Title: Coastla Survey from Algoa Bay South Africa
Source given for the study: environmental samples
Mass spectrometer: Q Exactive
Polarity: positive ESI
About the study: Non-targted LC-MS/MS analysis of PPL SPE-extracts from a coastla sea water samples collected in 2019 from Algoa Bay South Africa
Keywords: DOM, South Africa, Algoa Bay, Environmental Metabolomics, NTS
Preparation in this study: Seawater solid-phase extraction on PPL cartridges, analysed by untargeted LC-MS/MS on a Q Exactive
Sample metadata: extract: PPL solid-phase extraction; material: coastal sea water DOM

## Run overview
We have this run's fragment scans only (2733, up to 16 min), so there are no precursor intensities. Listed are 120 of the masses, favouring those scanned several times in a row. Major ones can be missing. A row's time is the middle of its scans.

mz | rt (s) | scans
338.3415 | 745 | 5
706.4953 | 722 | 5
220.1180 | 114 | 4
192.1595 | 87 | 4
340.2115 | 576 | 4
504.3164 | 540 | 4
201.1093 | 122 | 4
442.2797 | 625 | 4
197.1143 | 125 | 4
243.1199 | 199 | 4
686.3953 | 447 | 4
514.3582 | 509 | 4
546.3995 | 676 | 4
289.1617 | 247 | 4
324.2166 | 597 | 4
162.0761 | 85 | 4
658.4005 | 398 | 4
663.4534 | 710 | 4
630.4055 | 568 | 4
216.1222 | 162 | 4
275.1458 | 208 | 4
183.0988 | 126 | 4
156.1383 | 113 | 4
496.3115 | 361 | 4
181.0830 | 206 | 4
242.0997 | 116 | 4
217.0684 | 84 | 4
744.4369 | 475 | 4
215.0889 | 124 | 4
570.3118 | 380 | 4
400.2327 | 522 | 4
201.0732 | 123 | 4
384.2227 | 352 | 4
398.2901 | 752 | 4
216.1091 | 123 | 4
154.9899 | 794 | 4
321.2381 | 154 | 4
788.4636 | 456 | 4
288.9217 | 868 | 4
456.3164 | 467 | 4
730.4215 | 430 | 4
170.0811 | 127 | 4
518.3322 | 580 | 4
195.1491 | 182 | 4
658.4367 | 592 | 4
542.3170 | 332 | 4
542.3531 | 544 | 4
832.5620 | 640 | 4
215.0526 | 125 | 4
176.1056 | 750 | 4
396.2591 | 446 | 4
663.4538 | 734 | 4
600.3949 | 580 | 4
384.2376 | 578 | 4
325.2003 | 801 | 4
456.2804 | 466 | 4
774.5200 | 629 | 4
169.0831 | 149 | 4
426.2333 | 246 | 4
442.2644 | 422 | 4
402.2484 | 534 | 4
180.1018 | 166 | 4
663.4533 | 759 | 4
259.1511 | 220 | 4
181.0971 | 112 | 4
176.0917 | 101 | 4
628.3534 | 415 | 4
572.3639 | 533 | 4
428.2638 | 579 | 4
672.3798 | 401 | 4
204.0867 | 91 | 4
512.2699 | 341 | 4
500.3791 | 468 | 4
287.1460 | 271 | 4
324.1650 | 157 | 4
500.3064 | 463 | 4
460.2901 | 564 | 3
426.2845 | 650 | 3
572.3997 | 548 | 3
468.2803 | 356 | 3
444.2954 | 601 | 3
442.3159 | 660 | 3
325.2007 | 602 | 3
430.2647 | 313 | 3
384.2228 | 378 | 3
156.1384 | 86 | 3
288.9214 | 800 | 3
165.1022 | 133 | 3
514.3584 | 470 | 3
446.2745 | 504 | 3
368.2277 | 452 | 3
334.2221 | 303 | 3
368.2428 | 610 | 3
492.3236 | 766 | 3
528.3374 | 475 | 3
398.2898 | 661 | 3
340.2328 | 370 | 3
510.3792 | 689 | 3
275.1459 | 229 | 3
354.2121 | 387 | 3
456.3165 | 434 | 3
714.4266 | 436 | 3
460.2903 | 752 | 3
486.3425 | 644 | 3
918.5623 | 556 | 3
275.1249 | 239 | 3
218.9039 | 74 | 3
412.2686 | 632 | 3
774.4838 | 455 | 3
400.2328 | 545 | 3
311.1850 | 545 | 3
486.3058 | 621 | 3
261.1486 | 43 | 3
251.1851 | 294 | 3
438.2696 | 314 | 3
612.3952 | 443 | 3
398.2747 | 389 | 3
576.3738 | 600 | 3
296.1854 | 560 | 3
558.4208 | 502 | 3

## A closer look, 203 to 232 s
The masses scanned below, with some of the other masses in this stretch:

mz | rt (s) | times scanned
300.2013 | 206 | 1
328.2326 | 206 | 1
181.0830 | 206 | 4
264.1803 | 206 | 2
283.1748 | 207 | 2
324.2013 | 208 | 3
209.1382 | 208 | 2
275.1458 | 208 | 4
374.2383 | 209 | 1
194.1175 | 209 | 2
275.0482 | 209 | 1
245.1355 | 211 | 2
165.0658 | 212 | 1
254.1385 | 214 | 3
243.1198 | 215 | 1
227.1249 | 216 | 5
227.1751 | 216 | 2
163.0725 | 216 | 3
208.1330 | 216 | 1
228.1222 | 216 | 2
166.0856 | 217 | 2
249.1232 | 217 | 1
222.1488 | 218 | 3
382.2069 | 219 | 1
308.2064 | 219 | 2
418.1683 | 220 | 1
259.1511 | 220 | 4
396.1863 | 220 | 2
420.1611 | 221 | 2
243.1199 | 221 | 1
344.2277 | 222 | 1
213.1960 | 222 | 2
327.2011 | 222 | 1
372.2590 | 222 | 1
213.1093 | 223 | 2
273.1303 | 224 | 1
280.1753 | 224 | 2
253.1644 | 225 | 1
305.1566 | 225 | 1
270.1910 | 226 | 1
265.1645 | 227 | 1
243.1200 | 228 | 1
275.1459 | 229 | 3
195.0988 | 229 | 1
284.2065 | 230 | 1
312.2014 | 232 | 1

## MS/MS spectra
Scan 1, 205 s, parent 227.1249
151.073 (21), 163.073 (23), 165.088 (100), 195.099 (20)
Tentative composition C8H15N6O2+. Another ion of the same compound would help confirm this.
Fragment ions: 195.099 = C7H11N6O+ (CH4O lost) | 165.088 = C6H9N6+ (C2H6O2 lost) | 163.073 = C6H7N6+

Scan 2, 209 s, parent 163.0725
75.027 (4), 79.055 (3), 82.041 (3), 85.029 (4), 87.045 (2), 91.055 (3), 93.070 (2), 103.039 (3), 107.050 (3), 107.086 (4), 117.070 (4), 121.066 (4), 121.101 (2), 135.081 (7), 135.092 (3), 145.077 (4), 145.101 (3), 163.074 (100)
By mass alone: 107.086 C8H11+, 107.050 C7H7O+, 103.039 C4H7O3+, 93.070 C7H9+, 91.055 C7H7+, 87.045 C4H7O2+.

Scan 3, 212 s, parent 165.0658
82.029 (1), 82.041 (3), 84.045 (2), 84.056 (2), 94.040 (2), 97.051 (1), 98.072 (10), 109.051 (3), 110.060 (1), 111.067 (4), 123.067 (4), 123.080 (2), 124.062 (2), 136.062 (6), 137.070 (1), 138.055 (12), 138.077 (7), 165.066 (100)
Tentative composition C8H9N2O2+. The call may need more than this one scan.

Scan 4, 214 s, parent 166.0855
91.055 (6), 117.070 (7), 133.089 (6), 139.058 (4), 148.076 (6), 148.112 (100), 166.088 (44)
Tentative composition C9H12NO2+. Much of the strong signal is not assigned to this ion.

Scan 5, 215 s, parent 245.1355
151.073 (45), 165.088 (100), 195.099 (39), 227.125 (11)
C8H17N6O3+; most likely C8H16N6O3 as [M+H]+. No structure assigned.
Fragment ions: 227.125 = C8H15N6O2+ (H2O lost) | 195.099 = C7H11N6O+ | 165.088 = C6H9N6+

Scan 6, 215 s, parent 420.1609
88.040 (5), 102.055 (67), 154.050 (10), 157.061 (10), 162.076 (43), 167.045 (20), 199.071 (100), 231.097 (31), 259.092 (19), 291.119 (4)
C16H26N3O10+; most likely C16H25N3O10 as [M+H]+. No structure assigned.
Fragment ions: 291.119 = C11H19N2O7+ | 259.092 = C10H15N2O6+ | 231.097 = C9H15N2O5+ | 199.071 = C8H11N2O4+ | 167.045 = C7H7N2O3+ | 162.076 = C6H12NO4+ | 157.061 = C6H9N2O3+ | 154.050 = C7H8NO3+ | 102.055 = C4H8NO2+ | 88.040 = C3H6NO2+

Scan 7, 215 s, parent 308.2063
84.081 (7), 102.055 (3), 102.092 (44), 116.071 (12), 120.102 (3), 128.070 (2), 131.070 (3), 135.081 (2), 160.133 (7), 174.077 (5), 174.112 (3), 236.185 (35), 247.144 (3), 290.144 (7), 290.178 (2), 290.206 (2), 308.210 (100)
Candidate ion formulas, none certain: C14H30NO6+ 0.80. The first would be C14H29NO6 as [M+H]+. Under C14H30NO6+: fragment formulas: 236.185 C11H26NO4+, 174.112 C8H16NO3+, 160.133 C8H18NO2+, 135.081 C9H11O+, 131.070 C6H11O3+, 128.070 C6H10NO2+, 120.102 C5H14NO2+, 116.071 C5H10NO2+, 102.092 C5H12NO+, 102.055 C4H8NO2+, 84.081 C5H10N+.

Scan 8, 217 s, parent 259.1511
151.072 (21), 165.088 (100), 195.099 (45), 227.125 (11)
C9H19N6O3+; most likely C9H18N6O3 as [M+H]+. No structure assigned.
Fragment ions: 227.125 = C8H15N6O2+ (CH4O lost) | 195.099 = C7H11N6O+ | 165.088 = C6H9N6+
Structure candidates for C9H18N6O3 [M+H]+, most likely first: COCNc1nc(NCOC)nc(NCOC)n1, p=45% | COCNc1nc(N)nc(N(COC)COC)n1, p=24% | something else, p=31%

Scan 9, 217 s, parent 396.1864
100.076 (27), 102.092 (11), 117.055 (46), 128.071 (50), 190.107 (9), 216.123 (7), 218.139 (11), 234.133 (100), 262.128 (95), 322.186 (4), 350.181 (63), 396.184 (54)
The ion is C16H30NO10+. Likely class: Carboxylic acids and derivatives.
Fragment ions: 396.184 = C16H30NO10+ (precursor) | 350.181 = C15H28NO8+ (CH2O2 lost) | 322.186 = C14H28NO7+ (C2H2O3 lost) | 262.128 = C11H20NO6+ | 234.133 = C10H20NO5+ | 218.139 = C10H20NO4+ | 216.123 = C10H18NO4+ | 190.107 = C8H16NO4+ | 128.071 = C6H10NO2+ | 117.055 = C5H9O3+ | 102.092 = C5H12NO+ | 100.076 = C5H10NO+

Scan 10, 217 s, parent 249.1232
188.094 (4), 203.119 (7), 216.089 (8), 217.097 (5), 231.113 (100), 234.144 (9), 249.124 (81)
C13H17N2O3+; most likely C13H16N2O3 as [M+H]+. No structure assigned.
Fragment ions: 249.124 = C13H17N2O3+ (precursor) | 231.113 = C13H15N2O2+ (H2O lost) | 217.097 = C12H13N2O2+ (CH4O lost) | 203.119 = C12H15N2O+ (CH2O2 lost)
Structure candidates for C13H16N2O3 [M+H]+, most likely first: CC1=C(N2CC2)C(=O)C(CCO)=C(N2CC2)C1=O, p=7% | Cc1c(CO)c2c(n1C)C(=O)C=C(N(C)C)C2=O, p=7% | something else, p=86%

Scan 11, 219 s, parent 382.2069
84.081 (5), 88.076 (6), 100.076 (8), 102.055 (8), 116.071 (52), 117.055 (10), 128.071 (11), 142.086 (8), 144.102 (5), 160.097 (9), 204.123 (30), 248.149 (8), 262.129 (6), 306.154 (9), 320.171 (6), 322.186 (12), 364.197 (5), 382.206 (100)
C16H32NO9+; most likely C16H31NO9 as [M+H]+. No structure assigned.
Fragment ions: 382.206 = C16H32NO9+ (precursor) | 364.197 = C16H30NO8+ (H2O lost) | 322.186 = C14H28NO7+ (C2H4O2 lost) | 320.171 = C14H26NO7+ (C2H6O2 lost) | 306.154 = C13H24NO7+ (C3H8O2 lost) | 262.129 = C11H20NO6+ | 248.149 = C11H22NO5+ | 204.123 = C9H18NO4+ | 160.097 = C7H14NO3+ | 144.102 = C7H14NO2+ | 142.086 = C7H12NO2+ | 128.071 = C6H10NO2+ | 117.055 = C5H9O3+ | 116.071 = C5H10NO2+ | 102.055 = C4H8NO2+ | 100.076 = C5H10NO+ | 88.076 = C4H10NO+ | 84.081 = C5H10N+

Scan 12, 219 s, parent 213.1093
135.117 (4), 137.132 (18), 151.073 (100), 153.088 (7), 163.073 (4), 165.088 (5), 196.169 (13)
No annotation.

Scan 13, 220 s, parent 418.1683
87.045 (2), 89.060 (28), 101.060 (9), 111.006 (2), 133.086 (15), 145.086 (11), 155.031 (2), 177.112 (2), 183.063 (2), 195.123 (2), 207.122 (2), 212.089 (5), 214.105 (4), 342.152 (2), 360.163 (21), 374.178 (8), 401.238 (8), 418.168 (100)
C16H29NNaO10+; most likely C16H29NO10 as [M+Na]+. No structure assigned. Another ion of the same compound would help confirm this.
Fragment ions: 418.168 = C16H29NNaO10+ (precursor) | 374.178 = C15H29NNaO8+ (CO2 lost) | 360.163 = C14H27NNaO8+ (C2H2O2 lost) | 342.152 = C14H25NNaO7+ (C2H4O3 lost) | 214.105 = C8H17NNaO4+ | 212.089 = C8H15NNaO4+ | 207.122 = C9H19O5+ | 195.123 = C8H19O5+ | 183.063 = C7H12NaO4+ | 177.112 = C8H17O4+ | 155.031 = C5H8NaO4+ | 145.086 = C7H13O3+ | 133.086 = C6H13O3+ | 111.006 = C3H4NaO3+ | 101.060 = C5H9O2+ | 89.060 = C4H9O2+ | 87.045 = C4H7O2+

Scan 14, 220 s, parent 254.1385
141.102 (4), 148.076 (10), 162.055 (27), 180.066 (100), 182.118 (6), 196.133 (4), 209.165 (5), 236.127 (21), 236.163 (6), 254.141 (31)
C13H20NO4+; most likely C13H19NO4 as [M+H]+. No structure assigned.
Fragment ions: 254.141 = C13H20NO4+ (precursor) | 236.127 = C13H18NO3+ (H2O lost) | 196.133 = C11H18NO2+ (C2H2O2 lost) | 182.118 = C10H16NO2+ (C3H4O2 lost) | 180.066 = C9H10NO3+ (C4H10O lost) | 148.076 = C9H10NO+

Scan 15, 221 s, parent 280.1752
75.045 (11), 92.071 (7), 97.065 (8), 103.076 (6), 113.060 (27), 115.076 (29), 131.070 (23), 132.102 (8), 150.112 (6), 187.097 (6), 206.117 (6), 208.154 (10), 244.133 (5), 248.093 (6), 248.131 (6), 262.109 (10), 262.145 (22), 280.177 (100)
Tentative composition C12H26NO6+.
Fragment ions: 280.177 = C12H26NO6+ (precursor) | 208.154 = C9H22NO4+ (C3H4O2 lost) | 187.097 = C9H15O4+ | 150.112 = C6H16NO3+ | 132.102 = C6H14NO2+ | 131.070 = C6H11O3+ | 115.076 = C6H11O2+ | 113.060 = C6H9O2+ | 103.076 = C5H11O2+ | 97.065 = C6H9O+ | 92.071 = C3H10NO2+ | 75.045 = C3H7O2+

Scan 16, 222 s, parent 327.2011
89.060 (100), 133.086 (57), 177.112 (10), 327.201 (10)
heptaethylene glycol, OCCOCCOCCOCCOCCOCCOCCO; C14H30O8, [M+H]+. No standard was run.
Fragment ions: 327.201 = C14H31O8+ (precursor) | 177.112 = C8H17O4+ | 133.086 = C6H13O3+ | 89.060 = C4H9O2+
Structure candidates for C14H30O8 [M+H]+, most likely first: heptaethylene glycol, OCCOCCOCCOCCOCCOCCOCCO, p=98% | something else, p=2%

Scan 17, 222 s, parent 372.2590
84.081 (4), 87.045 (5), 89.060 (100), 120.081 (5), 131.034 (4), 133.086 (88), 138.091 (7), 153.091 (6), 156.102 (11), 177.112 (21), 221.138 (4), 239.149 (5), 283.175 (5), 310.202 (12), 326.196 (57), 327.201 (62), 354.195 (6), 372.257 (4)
C16H38NO8+; most likely C16H34O8 as [M+NH4]+. No structure assigned. A better scan would help confirm this.
Fragment ions: 372.257 = C16H38NO8+ (precursor) | 327.201 = C14H31O8+ (C2H7N lost) | 283.175 = C12H27O7+ (C4H11NO lost) | 239.149 = C10H23O6+ | 177.112 = C8H17O4+ | 156.102 = C8H14NO2+ | 153.091 = C9H13O2+ | 133.086 = C6H13O3+ | 131.034 = C5H7O4+ | 89.060 = C4H9O2+ | 87.045 = C4H7O2+
Structure candidates for C16H34O8 [M+NH4]+, most likely first: CCOCCOCCOCCOCCOCCOCCOCCO, p=16% | something else, p=84%

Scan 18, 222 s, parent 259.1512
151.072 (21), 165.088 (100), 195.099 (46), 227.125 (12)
C9H19N6O3+; most likely C9H18N6O3 as [M+H]+. No structure assigned.
Fragment ions: 227.125 = C8H15N6O2+ (CH4O lost) | 195.099 = C7H11N6O+ | 165.088 = C6H9N6+
Structure candidates for C9H18N6O3 [M+H]+, most likely first: COCNc1nc(NCOC)nc(NCOC)n1, p=45% | COCNc1nc(N)nc(N(COC)COC)n1, p=24% | something else, p=31%

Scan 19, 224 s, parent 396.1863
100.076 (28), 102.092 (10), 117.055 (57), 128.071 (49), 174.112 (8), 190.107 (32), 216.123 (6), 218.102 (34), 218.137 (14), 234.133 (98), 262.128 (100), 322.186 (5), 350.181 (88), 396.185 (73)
Comes out with scan 13, and the two masses fit one molecule, C16H29NO10, as [M+Na]+ there and [M+H]+ here. So this ion is probably C16H30NO10+.
Fragment ions: 396.185 = C16H30NO10+ (precursor) | 350.181 = C15H28NO8+ (CH2O2 lost) | 322.186 = C14H28NO7+ (C2H2O3 lost) | 262.128 = C11H20NO6+ | 234.133 = C10H20NO5+ | 218.102 = C9H16NO5+ | 216.123 = C10H18NO4+ | 190.107 = C8H16NO4+ | 174.112 = C8H16NO3+ | 128.071 = C6H10NO2+ | 117.055 = C5H9O3+ | 102.092 = C5H12NO+ | 100.076 = C5H10NO+

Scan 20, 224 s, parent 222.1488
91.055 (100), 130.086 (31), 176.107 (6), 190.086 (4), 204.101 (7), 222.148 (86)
The ion is C13H20NO2+.
Fragment ions: 222.148 = C13H20NO2+ (precursor) | 176.107 = C11H14NO+ (C2H6O lost) | 130.086 = C6H12NO2+ (C7H8 lost) | 91.055 = C7H7+

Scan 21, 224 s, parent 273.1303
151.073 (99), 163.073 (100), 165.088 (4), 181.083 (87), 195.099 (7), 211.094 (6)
Unknown.

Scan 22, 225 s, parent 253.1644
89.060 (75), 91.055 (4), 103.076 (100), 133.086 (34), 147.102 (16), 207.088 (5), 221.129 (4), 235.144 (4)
By mass alone: 147.102 C7H15O3+, 133.086 C6H13O3+, 103.076 C5H11O2+.

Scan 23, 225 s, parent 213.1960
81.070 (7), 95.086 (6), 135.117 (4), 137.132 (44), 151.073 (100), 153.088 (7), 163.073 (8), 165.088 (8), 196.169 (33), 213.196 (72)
Tentative composition C12H25N2O+.

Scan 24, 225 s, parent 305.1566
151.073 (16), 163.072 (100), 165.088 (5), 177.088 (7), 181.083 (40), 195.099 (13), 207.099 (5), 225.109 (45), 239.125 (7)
Tentative composition C12H26NaO7+. Another ion of the same compound would help confirm this.

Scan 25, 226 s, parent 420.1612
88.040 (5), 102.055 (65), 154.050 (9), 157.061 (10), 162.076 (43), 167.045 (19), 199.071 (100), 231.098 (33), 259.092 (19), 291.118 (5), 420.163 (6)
C16H26N3O10+; most likely C16H25N3O10 as [M+H]+. No structure assigned.
Fragment ions: 420.163 = C16H26N3O10+ (precursor) | 291.118 = C11H19N2O7+ | 259.092 = C10H15N2O6+ | 231.098 = C9H15N2O5+ | 199.071 = C8H11N2O4+ | 167.045 = C7H7N2O3+ | 162.076 = C6H12NO4+ | 157.061 = C6H9N2O3+ | 154.050 = C7H8NO3+ | 102.055 = C4H8NO2+ | 88.040 = C3H6NO2+

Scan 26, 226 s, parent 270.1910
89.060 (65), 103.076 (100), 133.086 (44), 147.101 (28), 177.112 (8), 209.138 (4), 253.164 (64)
2,5,8,11,14-Pentaoxahexadecan-16-ol, COCCOCCOCCOCCOCCO; C11H24O6, [M+NH4]+. No standard was run.
Fragment ions: 253.164 = C11H25O6+ (NH3 lost) | 209.138 = C9H21O5+ (C2H7NO lost) | 177.112 = C8H17O4+ | 147.101 = C7H15O3+ | 133.086 = C6H13O3+ | 103.076 = C5H11O2+ | 89.060 = C4H9O2+
Structure candidates for C11H24O6 [M+NH4]+, most likely first: 2,5,8,11,14-Pentaoxahexadecan-16-ol, COCCOCCOCCOCCOCCO, p=95% | something else, p=5%

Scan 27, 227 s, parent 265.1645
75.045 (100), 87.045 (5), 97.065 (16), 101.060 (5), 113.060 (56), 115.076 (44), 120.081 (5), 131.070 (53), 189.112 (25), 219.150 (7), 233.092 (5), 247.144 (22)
By mass alone: 131.070 C6H11O3+, 115.076 C6H11O2+, 101.060 C5H9O2+, 97.065 C6H9O+.

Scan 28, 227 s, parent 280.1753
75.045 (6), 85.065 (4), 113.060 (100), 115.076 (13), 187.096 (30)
C12H26NO6+; most likely C12H22O6 as [M+NH4]+. No structure assigned.
Fragment ions: 187.096 = C9H15O4+ | 115.076 = C6H11O2+ | 113.060 = C6H9O2+ | 85.065 = C5H9O+ | 75.045 = C3H7O2+

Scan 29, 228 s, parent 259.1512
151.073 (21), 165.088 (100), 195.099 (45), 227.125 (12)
C9H19N6O3+; most likely C9H18N6O3 as [M+H]+. No structure assigned. Likely class: Triazines.
Fragment ions: 227.125 = C8H15N6O2+ (CH4O lost) | 195.099 = C7H11N6O+ | 165.088 = C6H9N6+
Structure candidates for C9H18N6O3 [M+H]+, most likely first: COCNc1nc(NCOC)nc(NCOC)n1, p=45% | COCNc1nc(N)nc(N(COC)COC)n1, p=24% | something else, p=31%

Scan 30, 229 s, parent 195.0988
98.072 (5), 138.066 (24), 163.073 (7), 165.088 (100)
Tentative composition C9H16NaO3+. The call may need more than this one scan.
Fragment ions: 165.088 = C8H14NaO2+ (CH2O lost) | 163.073 = C8H12NaO2+ (CH4O lost)

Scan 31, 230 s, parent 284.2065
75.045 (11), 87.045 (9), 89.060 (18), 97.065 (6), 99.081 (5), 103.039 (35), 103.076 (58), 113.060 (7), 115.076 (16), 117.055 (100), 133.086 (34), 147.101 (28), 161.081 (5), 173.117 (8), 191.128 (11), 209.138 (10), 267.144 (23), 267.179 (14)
C12H30NO6+; most likely C12H26O6 as [M+NH4]+. No structure assigned.
Fragment ions: 267.179 = C12H27O6+ (NH3 lost) | 209.138 = C9H21O5+ (C3H9NO lost) | 191.128 = C9H19O4+ | 173.117 = C9H17O3+ | 147.101 = C7H15O3+ | 133.086 = C6H13O3+ | 117.055 = C5H9O3+ | 115.076 = C6H11O2+ | 113.060 = C6H9O2+ | 103.076 = C5H11O2+ | 103.039 = C4H7O3+ | 99.081 = C6H11O+ | 97.065 = C6H9O+ | 89.060 = C4H9O2+ | 87.045 = C4H7O2+ | 75.045 = C3H7O2+

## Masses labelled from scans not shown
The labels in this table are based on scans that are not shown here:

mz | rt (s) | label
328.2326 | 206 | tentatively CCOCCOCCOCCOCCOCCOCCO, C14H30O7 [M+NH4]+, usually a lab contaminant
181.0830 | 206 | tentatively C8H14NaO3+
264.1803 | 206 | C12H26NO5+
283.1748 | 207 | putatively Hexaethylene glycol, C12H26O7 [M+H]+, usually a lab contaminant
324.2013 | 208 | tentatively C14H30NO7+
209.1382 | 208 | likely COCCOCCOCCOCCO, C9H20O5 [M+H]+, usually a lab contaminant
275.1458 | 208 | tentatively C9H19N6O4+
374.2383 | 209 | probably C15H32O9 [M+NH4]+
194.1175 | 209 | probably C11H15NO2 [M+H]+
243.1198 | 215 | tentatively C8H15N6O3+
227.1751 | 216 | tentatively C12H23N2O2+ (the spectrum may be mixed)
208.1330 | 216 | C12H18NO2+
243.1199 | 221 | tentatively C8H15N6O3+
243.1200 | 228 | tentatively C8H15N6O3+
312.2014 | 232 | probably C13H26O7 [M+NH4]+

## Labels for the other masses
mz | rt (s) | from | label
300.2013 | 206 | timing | probably [M+NH4]+ of the molecule that gives 283.1748 (putatively Hexaethylene glycol), usually a lab contaminant
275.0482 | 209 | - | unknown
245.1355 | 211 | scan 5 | probably C8H16N6O3 [M+H]+
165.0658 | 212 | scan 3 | tentatively C8H9N2O2+
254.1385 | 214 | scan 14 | probably C13H19NO4 [M+H]+
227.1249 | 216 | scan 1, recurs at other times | tentatively C8H15N6O2+ (perhaps background, or a peak's tail)
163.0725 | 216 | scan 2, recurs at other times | unknown (perhaps background, or a peak's tail)
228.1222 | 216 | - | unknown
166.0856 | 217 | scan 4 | tentatively C9H12NO2+ (the spectrum may be mixed)
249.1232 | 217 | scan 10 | probably C13H16N2O3 [M+H]+
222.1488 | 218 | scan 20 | C13H20NO2+
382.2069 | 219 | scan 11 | probably C16H31NO9 [M+H]+
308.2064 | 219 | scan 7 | unknown
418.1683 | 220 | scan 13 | probably C16H29NO10 [M+Na]+
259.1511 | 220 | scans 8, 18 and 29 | probably C9H18N6O3 [M+H]+
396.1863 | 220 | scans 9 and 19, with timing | probably [M+H]+ of the molecule that gives 418.1683 (C16H29NO10)
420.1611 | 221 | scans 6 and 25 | probably C16H25N3O10 [M+H]+
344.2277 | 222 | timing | probably [M+NH4]+ of the molecule that gives 327.2011 (heptaethylene glycol), usually a lab contaminant
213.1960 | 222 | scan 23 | tentatively C12H25N2O+
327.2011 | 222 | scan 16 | heptaethylene glycol, C14H30O8 [M+H]+, usually a lab contaminant
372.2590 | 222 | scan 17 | probably C16H34O8 [M+NH4]+
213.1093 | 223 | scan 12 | unknown
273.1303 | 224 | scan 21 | unknown
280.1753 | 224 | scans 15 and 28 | probably C12H22O6 [M+NH4]+
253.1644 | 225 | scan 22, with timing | probably [M+H]+ of the molecule that gives 270.1910 (2,5,8,11,14-Pentaoxahexadecan-16-ol), usually a lab contaminant
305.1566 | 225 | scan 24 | tentatively C12H26NaO7+
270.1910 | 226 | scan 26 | 2,5,8,11,14-Pentaoxahexadecan-16-ol, C11H24O6 [M+NH4]+, usually a lab contaminant
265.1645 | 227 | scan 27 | unknown
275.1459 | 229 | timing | probably [M+Na]+ of the molecule that gives 270.1910 (2,5,8,11,14-Pentaoxahexadecan-16-ol), usually a lab contaminant
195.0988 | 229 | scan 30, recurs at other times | tentatively C9H16NaO3+ (perhaps background, or a peak's tail)
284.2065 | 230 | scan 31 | probably C12H26O6 [M+NH4]+

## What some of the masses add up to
- At 207 s, 2 masses probably come from one molecule, putatively Hexaethylene glycol (C12H26O7), usually a lab contaminant: 283.1748 [M+H]+ and 300.2013 [M+NH4]+.
- At 220 s, 2 masses probably come from one molecule, C16H29NO10: 418.1683 [M+Na]+ and 396.1863 [M+H]+.
- At 222 s, 2 masses probably come from one molecule, heptaethylene glycol (C14H30O8), usually a lab contaminant: 327.2011 [M+H]+ and 344.2277 [M+NH4]+.
- At 226 s, 3 masses probably come from one molecule, 2,5,8,11,14-Pentaoxahexadecan-16-ol (C11H24O6), usually a lab contaminant: 270.1910 [M+NH4]+, 253.1644 [M+H]+ and 275.1459 [M+Na]+.